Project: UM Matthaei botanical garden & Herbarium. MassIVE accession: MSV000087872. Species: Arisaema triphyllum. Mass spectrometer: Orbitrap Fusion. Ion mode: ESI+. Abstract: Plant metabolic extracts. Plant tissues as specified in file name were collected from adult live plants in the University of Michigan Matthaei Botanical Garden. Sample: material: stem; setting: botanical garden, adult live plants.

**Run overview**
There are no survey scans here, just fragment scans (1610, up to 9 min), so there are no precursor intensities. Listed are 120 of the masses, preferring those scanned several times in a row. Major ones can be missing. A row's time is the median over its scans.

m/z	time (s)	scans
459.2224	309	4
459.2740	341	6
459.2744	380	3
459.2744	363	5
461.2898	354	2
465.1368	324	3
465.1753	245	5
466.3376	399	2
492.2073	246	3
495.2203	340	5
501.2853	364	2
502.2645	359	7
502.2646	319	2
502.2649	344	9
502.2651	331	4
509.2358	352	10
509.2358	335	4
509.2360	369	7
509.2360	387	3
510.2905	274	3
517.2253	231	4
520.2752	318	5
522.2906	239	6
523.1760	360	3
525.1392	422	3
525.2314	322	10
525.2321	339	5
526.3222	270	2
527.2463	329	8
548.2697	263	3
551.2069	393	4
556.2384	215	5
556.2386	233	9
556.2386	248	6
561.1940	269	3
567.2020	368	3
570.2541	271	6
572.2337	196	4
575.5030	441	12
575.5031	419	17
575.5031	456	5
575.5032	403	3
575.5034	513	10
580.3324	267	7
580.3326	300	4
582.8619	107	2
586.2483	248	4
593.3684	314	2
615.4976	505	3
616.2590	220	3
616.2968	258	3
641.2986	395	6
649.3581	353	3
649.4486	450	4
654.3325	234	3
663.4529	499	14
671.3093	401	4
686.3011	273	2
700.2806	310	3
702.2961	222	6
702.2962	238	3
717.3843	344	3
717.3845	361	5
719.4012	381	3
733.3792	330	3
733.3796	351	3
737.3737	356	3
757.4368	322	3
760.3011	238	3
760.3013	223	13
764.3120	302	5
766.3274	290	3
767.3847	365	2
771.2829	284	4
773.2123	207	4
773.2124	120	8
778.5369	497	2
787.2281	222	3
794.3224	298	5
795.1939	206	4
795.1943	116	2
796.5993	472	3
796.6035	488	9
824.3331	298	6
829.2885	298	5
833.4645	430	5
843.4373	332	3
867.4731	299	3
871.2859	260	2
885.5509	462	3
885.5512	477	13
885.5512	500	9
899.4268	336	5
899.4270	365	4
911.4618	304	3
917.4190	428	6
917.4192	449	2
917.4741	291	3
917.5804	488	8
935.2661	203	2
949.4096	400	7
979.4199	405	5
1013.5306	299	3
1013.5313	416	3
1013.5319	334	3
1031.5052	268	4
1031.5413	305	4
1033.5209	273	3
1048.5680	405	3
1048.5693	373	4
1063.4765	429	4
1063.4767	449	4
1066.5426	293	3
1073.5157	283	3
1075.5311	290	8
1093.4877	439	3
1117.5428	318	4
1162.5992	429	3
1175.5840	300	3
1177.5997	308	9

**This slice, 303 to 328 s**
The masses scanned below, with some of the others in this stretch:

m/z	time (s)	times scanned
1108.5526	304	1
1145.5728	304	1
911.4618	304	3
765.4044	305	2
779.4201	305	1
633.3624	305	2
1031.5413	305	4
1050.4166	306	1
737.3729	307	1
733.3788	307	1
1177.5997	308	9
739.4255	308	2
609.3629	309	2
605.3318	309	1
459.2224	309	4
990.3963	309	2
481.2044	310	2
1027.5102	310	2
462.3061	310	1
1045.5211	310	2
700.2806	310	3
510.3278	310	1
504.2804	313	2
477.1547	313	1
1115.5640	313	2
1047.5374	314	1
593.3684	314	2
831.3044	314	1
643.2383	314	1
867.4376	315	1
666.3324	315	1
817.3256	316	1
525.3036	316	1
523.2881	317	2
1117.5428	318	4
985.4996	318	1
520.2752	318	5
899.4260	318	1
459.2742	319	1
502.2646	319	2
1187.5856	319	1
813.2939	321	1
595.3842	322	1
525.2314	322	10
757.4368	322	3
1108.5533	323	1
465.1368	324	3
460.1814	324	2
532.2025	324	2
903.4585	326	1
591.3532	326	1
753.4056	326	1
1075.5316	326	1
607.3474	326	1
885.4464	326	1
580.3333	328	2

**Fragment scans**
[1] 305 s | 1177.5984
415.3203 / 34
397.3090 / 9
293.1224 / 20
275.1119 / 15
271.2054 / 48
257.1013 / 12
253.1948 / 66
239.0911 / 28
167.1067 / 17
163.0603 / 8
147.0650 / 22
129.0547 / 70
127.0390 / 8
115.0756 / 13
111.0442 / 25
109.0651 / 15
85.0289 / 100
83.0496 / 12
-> The ion is C57H93O25+. Estimated probability 1.00. Class: Steroids and steroid derivatives.
Assigned peaks:
  415.3203 C27H43O3+
  397.3090 C27H41O2+
  293.1224 C12H21O8+
  275.1119 C12H19O7+
  271.2054 C19H27O+
  257.1013 C12H17O6+
  253.1948 C19H25+
  239.0911 C12H15O5+
  167.1067 C10H15O2+
  163.0603 C6H11O5+
  147.0650 C6H11O4+
  129.0547 C6H9O3+
  127.0390 C6H7O3+
  115.0756 C6H11O2+
  111.0442 C6H7O2+
  109.0651 C7H9O+
  85.0289 C4H5O2+
  83.0496 C5H7O+

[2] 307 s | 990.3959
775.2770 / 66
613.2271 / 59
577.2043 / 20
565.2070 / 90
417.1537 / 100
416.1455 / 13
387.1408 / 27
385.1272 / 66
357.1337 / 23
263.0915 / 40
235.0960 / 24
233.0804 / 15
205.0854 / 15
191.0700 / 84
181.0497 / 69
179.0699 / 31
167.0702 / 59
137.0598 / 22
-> C48H64NO21+; most likely C48H60O21 as [M+NH4]+. No structure assigned. Estimated probability 0.95. Class: Lignan glycosides.
Assigned peaks:
  613.2271 C32H37O12+
  565.2070 C31H33O10+
  417.1537 C22H25O8+
  416.1455 C22H24O8+•
  385.1272 C21H21O7+
  357.1337 C20H21O6+
  263.0915 C14H15O5+
  235.0960 C13H15O4+
  233.0804 C13H13O4+
  205.0854 C12H13O3+
  191.0700 C11H11O3+
  181.0497 C9H9O4+
  179.0699 C10H11O3+
  167.0702 C9H11O3+
  137.0598 C8H9O2+

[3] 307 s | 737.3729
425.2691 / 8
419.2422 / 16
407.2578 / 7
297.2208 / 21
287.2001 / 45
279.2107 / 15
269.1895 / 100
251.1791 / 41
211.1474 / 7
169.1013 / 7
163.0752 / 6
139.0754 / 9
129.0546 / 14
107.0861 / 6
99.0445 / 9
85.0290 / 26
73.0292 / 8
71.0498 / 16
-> Ranked ion formulas (unconfirmed): C38H57O14+ 0.57. If right, neutral C38H56O14, [M+H]+. Under C38H57O14+: assigned product ions: 425.2691 C27H37O4+, 419.2422 C24H35O6+, 407.2578 C27H35O3+, 297.2208 C21H29O+, 287.2001 C19H27O2+, 279.2107 C21H27+, 269.1895 C19H25O+, 251.1791 C19H23+, 211.1474 C16H19+, 169.1013 C13H13+, 163.0752 C10H11O2+, 139.0754 C8H11O2+, 129.0546 C6H9O3+, 107.0861 C8H11+, 99.0445 C5H7O2+, 85.0290 C4H5O2+, 73.0292 C3H5O2+, 71.0498 C4H7O+. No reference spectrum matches.

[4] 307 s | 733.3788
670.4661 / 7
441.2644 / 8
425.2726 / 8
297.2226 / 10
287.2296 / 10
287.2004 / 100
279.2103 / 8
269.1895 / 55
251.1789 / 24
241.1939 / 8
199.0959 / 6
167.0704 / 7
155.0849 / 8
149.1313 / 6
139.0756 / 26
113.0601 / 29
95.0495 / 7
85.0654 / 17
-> Best ion formula, uncertain: C39H57O13+. Estimated probability 0.54.
Assigned peaks:
  441.2644 C27H37O5+
  287.2004 C19H27O2+
  279.2103 C21H27+
  269.1895 C19H25O+
  251.1789 C19H23+
  199.0959 C10H15O4+
  167.0704 C9H11O3+
  155.0849 C12H11+
  139.0756 C8H11O2+
  113.0601 C6H9O2+
  95.0495 C6H7O+
  85.0654 C5H9O+

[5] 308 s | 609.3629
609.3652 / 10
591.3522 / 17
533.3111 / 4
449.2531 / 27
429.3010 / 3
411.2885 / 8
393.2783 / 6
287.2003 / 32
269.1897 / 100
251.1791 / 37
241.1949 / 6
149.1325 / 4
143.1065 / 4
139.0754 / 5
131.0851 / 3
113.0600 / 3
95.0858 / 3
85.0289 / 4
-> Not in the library, but it fragments like (1beta,3beta,9xi,11alpha,14xi)-1,3,11-Trihydroxyfurosta-5,20(22),25-trien-27-yl beta-D-glucopyranoside (C=C(CCC1=C(C)C2C(CC3C4CC=C5CC(O)CC(O)C5(C)C4C(O)CC32C)O1)COC1OC(CO)C(O)C(O)C1O) offset by +2.0157 = +H2. Likely C33H52O10, observed as [M+H]+. The scaffold is a hypothesis.
Assigned peaks:
  609.3652 C33H53O10+ (precursor)
  429.3010 C27H41O4+
  411.2885 C27H39O3+
  287.2003 C19H27O2+
  269.1897 C19H25O+
  251.1791 C19H23+
  241.1949 C18H25+
  149.1325 C11H17+
  139.0754 C8H11O2+
  113.0600 C6H9O2+
  95.0858 C7H11+
  85.0289 C4H5O2+

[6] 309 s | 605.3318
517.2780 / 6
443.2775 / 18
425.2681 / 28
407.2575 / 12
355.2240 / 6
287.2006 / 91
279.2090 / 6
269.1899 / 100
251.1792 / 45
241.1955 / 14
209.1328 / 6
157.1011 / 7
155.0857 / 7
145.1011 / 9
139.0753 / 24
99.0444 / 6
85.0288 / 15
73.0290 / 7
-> The ion is C33H49O10+. Estimated probability 0.98. Class: Steroids and steroid derivatives.
Assigned peaks:
  517.2780 C29H41O8+ (loss of C4H8O2)
  443.2775 C27H39O5+
  425.2681 C27H37O4+
  407.2575 C27H35O3+
  287.2006 C19H27O2+
  269.1899 C19H25O+
  251.1792 C19H23+
  241.1955 C18H25+
  209.1328 C16H17+
  157.1011 C12H13+
  155.0857 C12H11+
  145.1011 C11H13+
  139.0753 C8H11O2+
  99.0444 C5H7O2+
  85.0288 C4H5O2+
  73.0290 C3H5O2+

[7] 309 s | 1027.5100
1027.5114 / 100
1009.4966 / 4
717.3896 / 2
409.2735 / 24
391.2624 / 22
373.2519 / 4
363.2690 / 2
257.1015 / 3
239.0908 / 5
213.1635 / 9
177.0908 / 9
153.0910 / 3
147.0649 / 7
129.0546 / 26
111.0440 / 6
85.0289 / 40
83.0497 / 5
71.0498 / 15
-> C51H79O21+; most likely C51H78O21 as [M+H]+. No structure assigned. Estimated probability 0.72.
Assigned peaks:
  1027.5114 C51H79O21+ (precursor)
  1009.4966 C51H77O20+ (loss of H2O)
  717.3896 C32H61O17+
  409.2735 C27H37O3+
  391.2624 C27H35O2+
  373.2519 C27H33O+
  363.2690 C26H35O+
  257.1015 C12H17O6+
  239.0908 C12H15O5+
  213.1635 C16H21+
  177.0908 C11H13O2+
  153.0910 C9H13O2+
  147.0649 C6H11O4+
  129.0546 C6H9O3+
  111.0440 C6H7O2+
  85.0289 C4H5O2+
  83.0497 C5H7O+
  71.0498 C4H7O+

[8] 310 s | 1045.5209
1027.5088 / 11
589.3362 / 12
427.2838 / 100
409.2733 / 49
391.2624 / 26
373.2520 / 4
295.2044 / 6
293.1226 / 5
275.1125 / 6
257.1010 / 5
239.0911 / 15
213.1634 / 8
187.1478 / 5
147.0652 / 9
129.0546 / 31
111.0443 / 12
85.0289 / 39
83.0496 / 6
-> Level 3: related to the [M+H-H2O]+ ion of a known compound, COC1(CCC(C)COC2OC(CO)C(O)C(O)C2O)OC2CC3C4CC=C5CC(OC6OC(CO)C(OC7OC(CO)C(O)C7O)C(OC7OC(C)C(O)C(O)C7O)C6O)CCC5(C)C4CCC3(C)C2C1C, with +O -H2 (+13.9793 Da). That gives C51H81O22+. The scaffold is a hypothesis.
Assigned peaks:
  589.3362 C33H49O9+
  427.2838 C27H39O4+
  409.2733 C27H37O3+
  293.1226 C12H21O8+
  275.1125 C12H19O7+
  257.1010 C12H17O6+
  239.0911 C12H15O5+
  147.0652 C6H11O4+
  129.0546 C6H9O3+
  111.0443 C6H7O2+
  85.0289 C4H5O2+
  83.0496 C5H7O+

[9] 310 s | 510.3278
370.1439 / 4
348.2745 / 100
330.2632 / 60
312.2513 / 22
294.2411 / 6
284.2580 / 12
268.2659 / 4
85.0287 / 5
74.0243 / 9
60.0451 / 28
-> C24H48NO10+; most likely C24H47NO10 as [M+H]+. No structure assigned. Estimated probability 0.96. Class: Fatty Acyls.
Assigned peaks:
  348.2745 C18H38NO5+
  330.2632 C18H36NO4+
  284.2580 C17H34NO2+
  85.0287 C4H5O2+
  74.0243 C2H4NO2+
  60.0451 C2H6NO+

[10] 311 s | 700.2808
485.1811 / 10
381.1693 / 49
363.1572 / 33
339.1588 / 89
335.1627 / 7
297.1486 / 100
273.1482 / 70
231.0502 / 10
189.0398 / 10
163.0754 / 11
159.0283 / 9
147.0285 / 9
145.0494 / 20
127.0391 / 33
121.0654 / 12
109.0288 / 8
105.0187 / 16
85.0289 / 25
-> C32H46NO16+; most likely C32H42O16 as [M+NH4]+. No structure assigned. Estimated probability 0.90.
Assigned peaks:
  381.1693 C23H25O5+
  339.1588 C21H23O4+
  297.1486 C19H21O3+
  273.1482 C17H21O3+
  231.0502 C9H11O7+
  189.0398 C7H9O6+
  163.0754 C10H11O2+
  159.0283 C6H7O5+
  147.0285 C5H7O5+
  145.0494 C6H9O4+
  127.0391 C6H7O3+
  121.0654 C8H9O+
  109.0288 C6H5O2+
  105.0187 C3H5O4+
  85.0289 C4H5O2+

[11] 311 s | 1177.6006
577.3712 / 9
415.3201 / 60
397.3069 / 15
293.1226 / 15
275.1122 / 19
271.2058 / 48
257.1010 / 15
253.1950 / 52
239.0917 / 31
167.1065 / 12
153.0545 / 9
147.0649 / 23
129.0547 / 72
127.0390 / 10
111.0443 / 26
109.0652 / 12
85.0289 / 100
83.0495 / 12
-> The ion is C57H93O25+. Estimated probability 1.00.
Assigned peaks:
  415.3201 C27H43O3+
  293.1226 C12H21O8+
  275.1122 C12H19O7+
  271.2058 C19H27O+
  257.1010 C12H17O6+
  253.1950 C19H25+
  239.0917 C12H15O5+
  167.1065 C10H15O2+
  153.0545 C8H9O3+
  147.0649 C6H11O4+
  129.0547 C6H9O3+
  127.0390 C6H7O3+
  111.0443 C6H7O2+
  109.0652 C7H9O+
  85.0289 C4H5O2+
  83.0495 C5H7O+

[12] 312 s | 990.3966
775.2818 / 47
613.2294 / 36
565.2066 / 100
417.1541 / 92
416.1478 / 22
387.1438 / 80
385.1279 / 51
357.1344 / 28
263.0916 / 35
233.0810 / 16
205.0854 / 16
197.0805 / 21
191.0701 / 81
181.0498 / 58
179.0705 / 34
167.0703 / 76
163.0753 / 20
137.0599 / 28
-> The ion is C48H64NO21+. Estimated probability 0.95. Class: Lignan glycosides.
Assigned peaks:
  775.2818 C38H47O17+
  613.2294 C32H37O12+
  565.2066 C31H33O10+
  417.1541 C22H25O8+
  416.1478 C25H22NO5+
  387.1438 C21H23O7+
  385.1279 C21H21O7+
  357.1344 C20H21O6+
  263.0916 C14H15O5+
  233.0810 C13H13O4+
  205.0854 C12H13O3+
  197.0805 C10H13O4+
  191.0701 C11H11O3+
  181.0498 C9H9O4+
  179.0705 C10H11O3+
  167.0703 C9H11O3+
  163.0753 C10H11O2+
  137.0599 C8H9O2+

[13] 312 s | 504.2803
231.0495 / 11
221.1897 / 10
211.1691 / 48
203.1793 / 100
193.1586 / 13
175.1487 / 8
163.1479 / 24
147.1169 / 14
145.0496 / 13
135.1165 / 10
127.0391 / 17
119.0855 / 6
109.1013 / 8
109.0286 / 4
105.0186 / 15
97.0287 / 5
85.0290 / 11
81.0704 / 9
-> C24H42NO10+; most likely C24H38O10 as [M+NH4]+. No structure assigned. Estimated probability 0.96. Class: Prenol lipids.
Assigned peaks:
  231.0495 C9H11O7+
  221.1897 C15H25O+
  211.1691 C13H23O2+
  203.1793 C15H23+
  193.1586 C13H21O+
  175.1487 C13H19+
  163.1479 C12H19+
  147.1169 C11H15+
  145.0496 C6H9O4+
  135.1165 C10H15+
  127.0391 C6H7O3+
  119.0855 C9H11+
  109.1013 C8H13+
  109.0286 C6H5O2+
  105.0186 C3H5O4+
  97.0287 C5H5O2+
  85.0290 C4H5O2+
  81.0704 C6H9+

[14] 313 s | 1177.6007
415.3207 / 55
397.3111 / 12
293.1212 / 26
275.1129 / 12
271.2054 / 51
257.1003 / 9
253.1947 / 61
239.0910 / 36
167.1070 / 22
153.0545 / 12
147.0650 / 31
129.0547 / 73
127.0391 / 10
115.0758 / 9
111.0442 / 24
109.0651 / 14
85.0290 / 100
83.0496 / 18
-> The ion is C57H93O25+. Estimated probability 1.00. Class: Steroids and steroid derivatives.
Assigned peaks:
  415.3207 C27H43O3+
  397.3111 C27H41O2+
  275.1129 C12H19O7+
  271.2054 C19H27O+
  253.1947 C19H25+
  239.0910 C12H15O5+
  167.1070 C10H15O2+
  153.0545 C8H9O3+
  147.0650 C6H11O4+
  129.0547 C6H9O3+
  127.0391 C6H7O3+
  115.0758 C6H11O2+
  111.0442 C6H7O2+
  109.0651 C7H9O+
  85.0290 C4H5O2+
  83.0496 C5H7O+

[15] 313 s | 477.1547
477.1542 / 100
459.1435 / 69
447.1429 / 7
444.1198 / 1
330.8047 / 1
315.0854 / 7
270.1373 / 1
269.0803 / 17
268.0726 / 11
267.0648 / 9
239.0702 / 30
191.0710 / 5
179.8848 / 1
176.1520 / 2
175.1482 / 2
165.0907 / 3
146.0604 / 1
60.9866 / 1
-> Mass differences fit H2O to 459.1435. Formula: undetermined. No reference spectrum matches.

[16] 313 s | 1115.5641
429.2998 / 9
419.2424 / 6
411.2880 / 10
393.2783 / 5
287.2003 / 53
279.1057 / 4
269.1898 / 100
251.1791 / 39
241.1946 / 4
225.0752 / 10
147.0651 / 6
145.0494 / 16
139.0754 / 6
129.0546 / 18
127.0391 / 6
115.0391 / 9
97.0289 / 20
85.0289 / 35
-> Best ion formula, uncertain: C55H87O23+. This ion alone may not settle the call. Estimated probability 0.86.
Assigned peaks:
  429.2998 C27H41O4+
  419.2424 C24H35O6+
  411.2880 C27H39O3+
  393.2783 C27H37O2+
  287.2003 C19H27O2+
  269.1898 C19H25O+
  251.1791 C19H23+
  241.1946 C18H25+
  225.0752 C11H13O5+
  147.0651 C6H11O4+
  145.0494 C6H9O4+
  139.0754 C8H11O2+
  129.0546 C6H9O3+
  127.0391 C6H7O3+
  115.0391 C5H7O3+
  97.0289 C5H5O2+
  85.0289 C4H5O2+

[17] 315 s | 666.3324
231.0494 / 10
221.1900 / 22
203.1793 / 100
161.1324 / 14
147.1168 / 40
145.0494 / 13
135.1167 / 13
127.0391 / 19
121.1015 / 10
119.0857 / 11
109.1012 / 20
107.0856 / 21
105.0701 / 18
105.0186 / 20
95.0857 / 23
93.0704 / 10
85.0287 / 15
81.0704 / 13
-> C30H52NO15+; most likely C30H48O15 as [M+NH4]+. No structure assigned. Estimated probability 0.98.
Assigned peaks:
  231.0494 C9H11O7+
  221.1900 C15H25O+
  203.1793 C15H23+
  161.1324 C12H17+
  147.1168 C11H15+
  145.0494 C6H9O4+
  135.1167 C10H15+
  127.0391 C6H7O3+
  121.1015 C9H13+
  119.0857 C9H11+
  109.1012 C8H13+
  107.0856 C8H11+
  105.0701 C8H9+
  105.0186 C3H5O4+
  95.0857 C7H11+
  93.0704 C7H9+
  85.0287 C4H5O2+
  81.0704 C6H9+

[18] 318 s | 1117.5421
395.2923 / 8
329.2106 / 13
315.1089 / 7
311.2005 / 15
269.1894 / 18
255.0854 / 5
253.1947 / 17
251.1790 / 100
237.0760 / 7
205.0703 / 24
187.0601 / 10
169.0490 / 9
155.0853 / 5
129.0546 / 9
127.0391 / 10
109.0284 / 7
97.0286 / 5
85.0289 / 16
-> The ion is C54H85O24+. Estimated probability 0.98. Class: Steroids and steroid derivatives.
Assigned peaks:
  329.2106 C21H29O3+
  311.2005 C21H27O2+
  269.1894 C19H25O+
  255.0854 C12H15O6+
  253.1947 C19H25+
  251.1790 C19H23+
  237.0760 C12H13O5+
  205.0703 C8H13O6+
  187.0601 C8H11O5+
  169.0490 C8H9O4+
  155.0853 C12H11+
  129.0546 C6H9O3+
  127.0391 C6H7O3+
  109.0284 C6H5O2+
  97.0286 C5H5O2+
  85.0289 C4H5O2+

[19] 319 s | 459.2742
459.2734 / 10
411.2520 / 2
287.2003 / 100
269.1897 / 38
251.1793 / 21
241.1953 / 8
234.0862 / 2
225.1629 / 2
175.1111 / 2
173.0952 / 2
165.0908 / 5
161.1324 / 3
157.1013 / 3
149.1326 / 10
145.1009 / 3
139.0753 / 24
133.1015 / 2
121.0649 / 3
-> The ion is C27H39O6+. Estimated probability 1.00. Class: Steroids and steroid derivatives.
Assigned peaks:
  459.2734 C27H39O6+ (precursor)
  287.2003 C19H27O2+
  269.1897 C19H25O+
  251.1793 C19H23+
  241.1953 C18H25+
  165.0908 C10H13O2+
  149.1326 C11H17+
  139.0753 C8H11O2+

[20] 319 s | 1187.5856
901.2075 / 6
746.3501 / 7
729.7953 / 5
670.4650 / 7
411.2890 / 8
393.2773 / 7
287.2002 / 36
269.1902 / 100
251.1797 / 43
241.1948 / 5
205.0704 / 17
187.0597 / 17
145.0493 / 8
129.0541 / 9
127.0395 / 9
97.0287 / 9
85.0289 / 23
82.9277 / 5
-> Small ions: 127.0395 C6H7O3+, 97.0287 C5H5O2+, 85.0289 C4H5O2+. Formula: undetermined. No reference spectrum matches.

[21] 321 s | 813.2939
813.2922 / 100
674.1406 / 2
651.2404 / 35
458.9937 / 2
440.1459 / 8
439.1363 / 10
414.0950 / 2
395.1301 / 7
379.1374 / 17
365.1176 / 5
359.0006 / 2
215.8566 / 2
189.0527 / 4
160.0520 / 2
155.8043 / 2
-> C39H50NaO17+; most likely C39H50O17 as [M+Na]+. No structure assigned. Estimated probability 0.97. Class: Lignan glycosides.
Candidates for C39H50O17 [M+Na]+, with the chance of each:
  COc1cc(C2OCC3C(c4cc(OC)c(OC(CO)Cc5cc(OC)c(OC6OC(CO)C(O)C(O)C6O)c(OC)c5)c(OC)c4)OCC23)cc(OC)c1O (in silico) (0.09)
  COc1cc(C2OCC3C(c4cc(OC)c(OC(CO)Cc5ccc(OC)c(OC6OC(CO)C(O)C(O)C6O)c5OC)c(OC)c4)OCC23)cc(OC)c1O (in silico) (0.06)
  COc1cc(C2OCC3C(c4cc(OC)c(OC(C)C(O)c5cc(OC)c(OC6OC(CO)C(O)C(O)C6O)c(OC)c5)c(OC)c4)OCC23)cc(OC)c1O (in silico) (0.04)
  other (0.81)
Assigned peaks:
  813.2922 C39H50NaO17+ (precursor)
  651.2404 C33H40NaO12+
  440.1459 C24H24O8+•
  439.1363 C22H24NaO8+
  395.1301 C17H24NaO9+
  365.1176 C25H17O3+
  359.0006 C14H8NaO10+
  189.0527 C9H10NaO3+

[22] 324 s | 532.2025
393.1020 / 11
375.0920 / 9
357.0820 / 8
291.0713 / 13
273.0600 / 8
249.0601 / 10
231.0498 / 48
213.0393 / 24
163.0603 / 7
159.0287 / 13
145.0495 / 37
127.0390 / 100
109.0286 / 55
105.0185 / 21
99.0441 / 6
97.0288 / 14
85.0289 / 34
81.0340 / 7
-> C23H34NO13+; most likely C23H30O13 as [M+NH4]+. No structure assigned. Estimated probability 0.99.
Assigned peaks:
  393.1020 C15H21O12+
  375.0920 C15H19O11+
  357.0820 C15H17O10+
  291.0713 C11H15O9+
  273.0600 C11H13O8+
  249.0601 C9H13O8+
  231.0498 C9H11O7+
  213.0393 C9H9O6+
  163.0603 C6H11O5+
  159.0287 C6H7O5+
  145.0495 C6H9O4+
  127.0390 C6H7O3+
  109.0286 C6H5O2+
  105.0185 C3H5O4+
  99.0441 C5H7O2+
  97.0288 C5H5O2+
  85.0289 C4H5O2+
  81.0340 C5H5O+

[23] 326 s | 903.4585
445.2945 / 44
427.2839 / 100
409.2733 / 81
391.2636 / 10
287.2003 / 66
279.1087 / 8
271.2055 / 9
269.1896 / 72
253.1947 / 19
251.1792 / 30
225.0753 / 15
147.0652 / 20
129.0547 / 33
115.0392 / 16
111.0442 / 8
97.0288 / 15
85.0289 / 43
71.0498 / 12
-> C44H71O19+; most likely C44H70O19 as [M+H]+. No structure assigned. Estimated probability 0.92. Class: Steroids and steroid derivatives.
Assigned peaks:
  445.2945 C27H41O5+
  427.2839 C27H39O4+
  409.2733 C27H37O3+
  391.2636 C27H35O2+
  287.2003 C19H27O2+
  271.2055 C19H27O+
  269.1896 C19H25O+
  253.1947 C19H25+
  251.1792 C19H23+
  225.0753 C11H13O5+
  147.0652 C6H11O4+
  129.0547 C6H9O3+
  115.0392 C5H7O3+
  111.0442 C6H7O2+
  97.0288 C5H5O2+
  85.0289 C4H5O2+
  71.0498 C4H7O+

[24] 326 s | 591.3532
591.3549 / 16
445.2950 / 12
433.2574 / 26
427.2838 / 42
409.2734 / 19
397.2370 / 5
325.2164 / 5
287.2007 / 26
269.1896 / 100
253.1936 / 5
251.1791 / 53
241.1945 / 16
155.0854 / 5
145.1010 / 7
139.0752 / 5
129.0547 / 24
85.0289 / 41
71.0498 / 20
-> C33H51O9+; most likely C33H50O9 as [M+H]+. No structure assigned. Estimated probability 0.96.
Assigned peaks:
  591.3549 C33H51O9+ (precursor)
  445.2950 C27H41O5+
  433.2574 C25H37O6+
  427.2838 C27H39O4+
  409.2734 C27H37O3+
  397.2370 C25H33O4+
  325.2164 C22H29O2+
  287.2007 C19H27O2+
  269.1896 C19H25O+
  251.1791 C19H23+
  241.1945 C18H25+
  155.0854 C12H11+
  145.1010 C11H13+
  139.0752 C8H11O2+
  129.0547 C6H9O3+
  85.0289 C4H5O2+
  71.0498 C4H7O+

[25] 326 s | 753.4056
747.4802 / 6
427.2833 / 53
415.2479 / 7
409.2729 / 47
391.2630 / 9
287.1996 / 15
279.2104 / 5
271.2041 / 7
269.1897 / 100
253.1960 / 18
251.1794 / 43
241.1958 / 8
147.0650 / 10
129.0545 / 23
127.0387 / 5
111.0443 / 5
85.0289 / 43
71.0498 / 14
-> The ion is C39H61O14+. Estimated probability 1.00.
Assigned peaks:
  427.2833 C27H39O4+
  415.2479 C25H35O5+
  409.2729 C27H37O3+
  391.2630 C27H35O2+
  287.1996 C19H27O2+
  279.2104 C21H27+
  269.1897 C19H25O+
  253.1960 C19H25+
  251.1794 C19H23+
  241.1958 C18H25+
  147.0650 C6H11O4+
  129.0545 C6H9O3+
  127.0387 C6H7O3+
  111.0443 C6H7O2+
  85.0289 C4H5O2+
  71.0498 C4H7O+

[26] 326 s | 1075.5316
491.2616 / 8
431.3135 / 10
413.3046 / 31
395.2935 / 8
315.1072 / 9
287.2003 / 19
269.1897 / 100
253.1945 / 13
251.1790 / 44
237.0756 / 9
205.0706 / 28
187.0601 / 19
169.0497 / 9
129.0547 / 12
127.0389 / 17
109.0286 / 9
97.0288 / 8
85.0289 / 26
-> C52H83O23+; most likely C52H82O23 as [M+H]+. No structure assigned. Estimated probability 0.87. Class: Steroids and steroid derivatives.
Assigned peaks:
  413.3046 C27H41O3+
  395.2935 C27H39O2+
  315.1072 C14H19O8+
  287.2003 C19H27O2+
  269.1897 C19H25O+
  253.1945 C19H25+
  251.1790 C19H23+
  237.0756 C12H13O5+
  205.0706 C8H13O6+
  187.0601 C8H11O5+
  169.0497 C8H9O4+
  129.0547 C6H9O3+
  127.0389 C6H7O3+
  109.0286 C6H5O2+
  97.0288 C5H5O2+
  85.0289 C4H5O2+

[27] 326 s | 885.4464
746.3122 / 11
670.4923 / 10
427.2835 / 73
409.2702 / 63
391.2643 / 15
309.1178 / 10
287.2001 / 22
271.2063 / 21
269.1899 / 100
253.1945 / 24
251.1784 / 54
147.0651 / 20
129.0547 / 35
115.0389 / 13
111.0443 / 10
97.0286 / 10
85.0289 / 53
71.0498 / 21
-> Elutes with scan 23, and the two masses fit one molecule, C44H70O19, as [M+H]+ there and [M+H-H2O]+ here. That would make the ion C44H69O18+.
Assigned peaks:
  427.2835 C27H39O4+
  391.2643 C27H35O2+
  309.1178 C12H21O9+
  287.2001 C19H27O2+
  271.2063 C19H27O+
  269.1899 C19H25O+
  253.1945 C19H25+
  251.1784 C19H23+
  147.0651 C6H11O4+
  129.0547 C6H9O3+
  115.0389 C5H7O3+
  111.0443 C6H7O2+
  97.0286 C5H5O2+
  85.0289 C4H5O2+
  71.0498 C4H7O+

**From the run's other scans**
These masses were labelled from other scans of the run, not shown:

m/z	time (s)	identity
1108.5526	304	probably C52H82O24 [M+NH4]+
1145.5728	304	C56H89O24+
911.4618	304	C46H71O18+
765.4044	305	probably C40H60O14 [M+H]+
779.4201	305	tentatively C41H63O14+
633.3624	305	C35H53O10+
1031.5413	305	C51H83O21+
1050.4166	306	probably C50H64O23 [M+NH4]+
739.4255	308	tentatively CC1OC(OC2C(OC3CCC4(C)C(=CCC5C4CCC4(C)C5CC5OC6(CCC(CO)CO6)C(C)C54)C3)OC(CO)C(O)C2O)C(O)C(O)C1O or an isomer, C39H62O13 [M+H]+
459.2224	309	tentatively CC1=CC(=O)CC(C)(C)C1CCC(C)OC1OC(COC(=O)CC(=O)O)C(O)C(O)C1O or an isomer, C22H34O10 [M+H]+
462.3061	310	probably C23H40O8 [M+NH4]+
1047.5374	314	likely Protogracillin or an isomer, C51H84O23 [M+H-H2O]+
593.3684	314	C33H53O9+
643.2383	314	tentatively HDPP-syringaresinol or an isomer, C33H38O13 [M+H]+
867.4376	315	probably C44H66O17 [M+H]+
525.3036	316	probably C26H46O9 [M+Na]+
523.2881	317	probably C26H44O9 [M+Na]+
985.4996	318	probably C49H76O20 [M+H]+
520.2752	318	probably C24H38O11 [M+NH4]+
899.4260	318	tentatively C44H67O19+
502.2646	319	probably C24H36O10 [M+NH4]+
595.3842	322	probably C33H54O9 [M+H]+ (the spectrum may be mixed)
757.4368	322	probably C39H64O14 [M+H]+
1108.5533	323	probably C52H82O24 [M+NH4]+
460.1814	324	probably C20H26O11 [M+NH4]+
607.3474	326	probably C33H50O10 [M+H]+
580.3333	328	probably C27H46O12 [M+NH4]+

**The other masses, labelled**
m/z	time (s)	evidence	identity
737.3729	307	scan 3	unknown
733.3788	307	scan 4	tentatively C39H57O13+
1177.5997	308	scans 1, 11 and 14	C57H93O25+
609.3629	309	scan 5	probably C33H52O10 [M+H]+
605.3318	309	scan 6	C33H49O10+
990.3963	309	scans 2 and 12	probably C48H60O21 [M+NH4]+
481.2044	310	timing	probably [M+Na]+ of the molecule that gives 459.2224 (C22H34O10)
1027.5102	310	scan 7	probably C51H78O21 [M+H]+
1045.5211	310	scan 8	C51H81O22+
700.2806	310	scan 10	probably C32H42O16 [M+NH4]+
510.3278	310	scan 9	probably C24H47NO10 [M+H]+
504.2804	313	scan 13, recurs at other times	probably C24H38O10 [M+NH4]+ (perhaps background, or a peak's tail)
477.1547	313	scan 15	unknown
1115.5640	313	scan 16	tentatively C55H87O23+
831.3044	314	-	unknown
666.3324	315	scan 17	probably C30H48O15 [M+NH4]+
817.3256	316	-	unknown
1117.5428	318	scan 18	C54H85O24+
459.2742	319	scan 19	C27H39O6+
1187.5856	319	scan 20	unknown
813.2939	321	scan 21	probably C39H50O17 [M+Na]+
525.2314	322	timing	probably [M+Na]+ of the molecule that gives 520.2752 (C24H38O11)
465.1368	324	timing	probably [M+Na]+ of the molecule that gives 460.1814 (C20H26O11)
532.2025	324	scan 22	probably C23H30O13 [M+NH4]+
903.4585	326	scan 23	probably C44H70O19 [M+H]+
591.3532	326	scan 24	probably C33H50O9 [M+H]+
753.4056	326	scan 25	C39H61O14+
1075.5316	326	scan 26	probably C52H82O23 [M+H]+
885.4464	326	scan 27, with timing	probably [M+H-H2O]+ of the molecule that gives 903.4585 (C44H70O19)

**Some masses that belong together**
- At 309 s, 2 masses probably come from one molecule, tentatively CC1=CC(=O)CC(C)(C)C1CCC(C)OC1OC(COC(=O)CC(=O)O)C(O)C(O)C1O or an isomer (C22H34O10): 459.2224 [M+H]+ and 481.2044 [M+Na]+.
- At 318 s, 2 masses probably come from one molecule, C24H38O11: 520.2752 [M+NH4]+ and 525.2314 [M+Na]+.
- At 324 s, 2 masses probably come from one molecule, C20H26O11: 460.1814 [M+NH4]+ and 465.1368 [M+Na]+.
- At 326 s, 2 masses probably come from one molecule, C44H70O19: 903.4585 [M+H]+ and 885.4464 [M+H-H2O]+.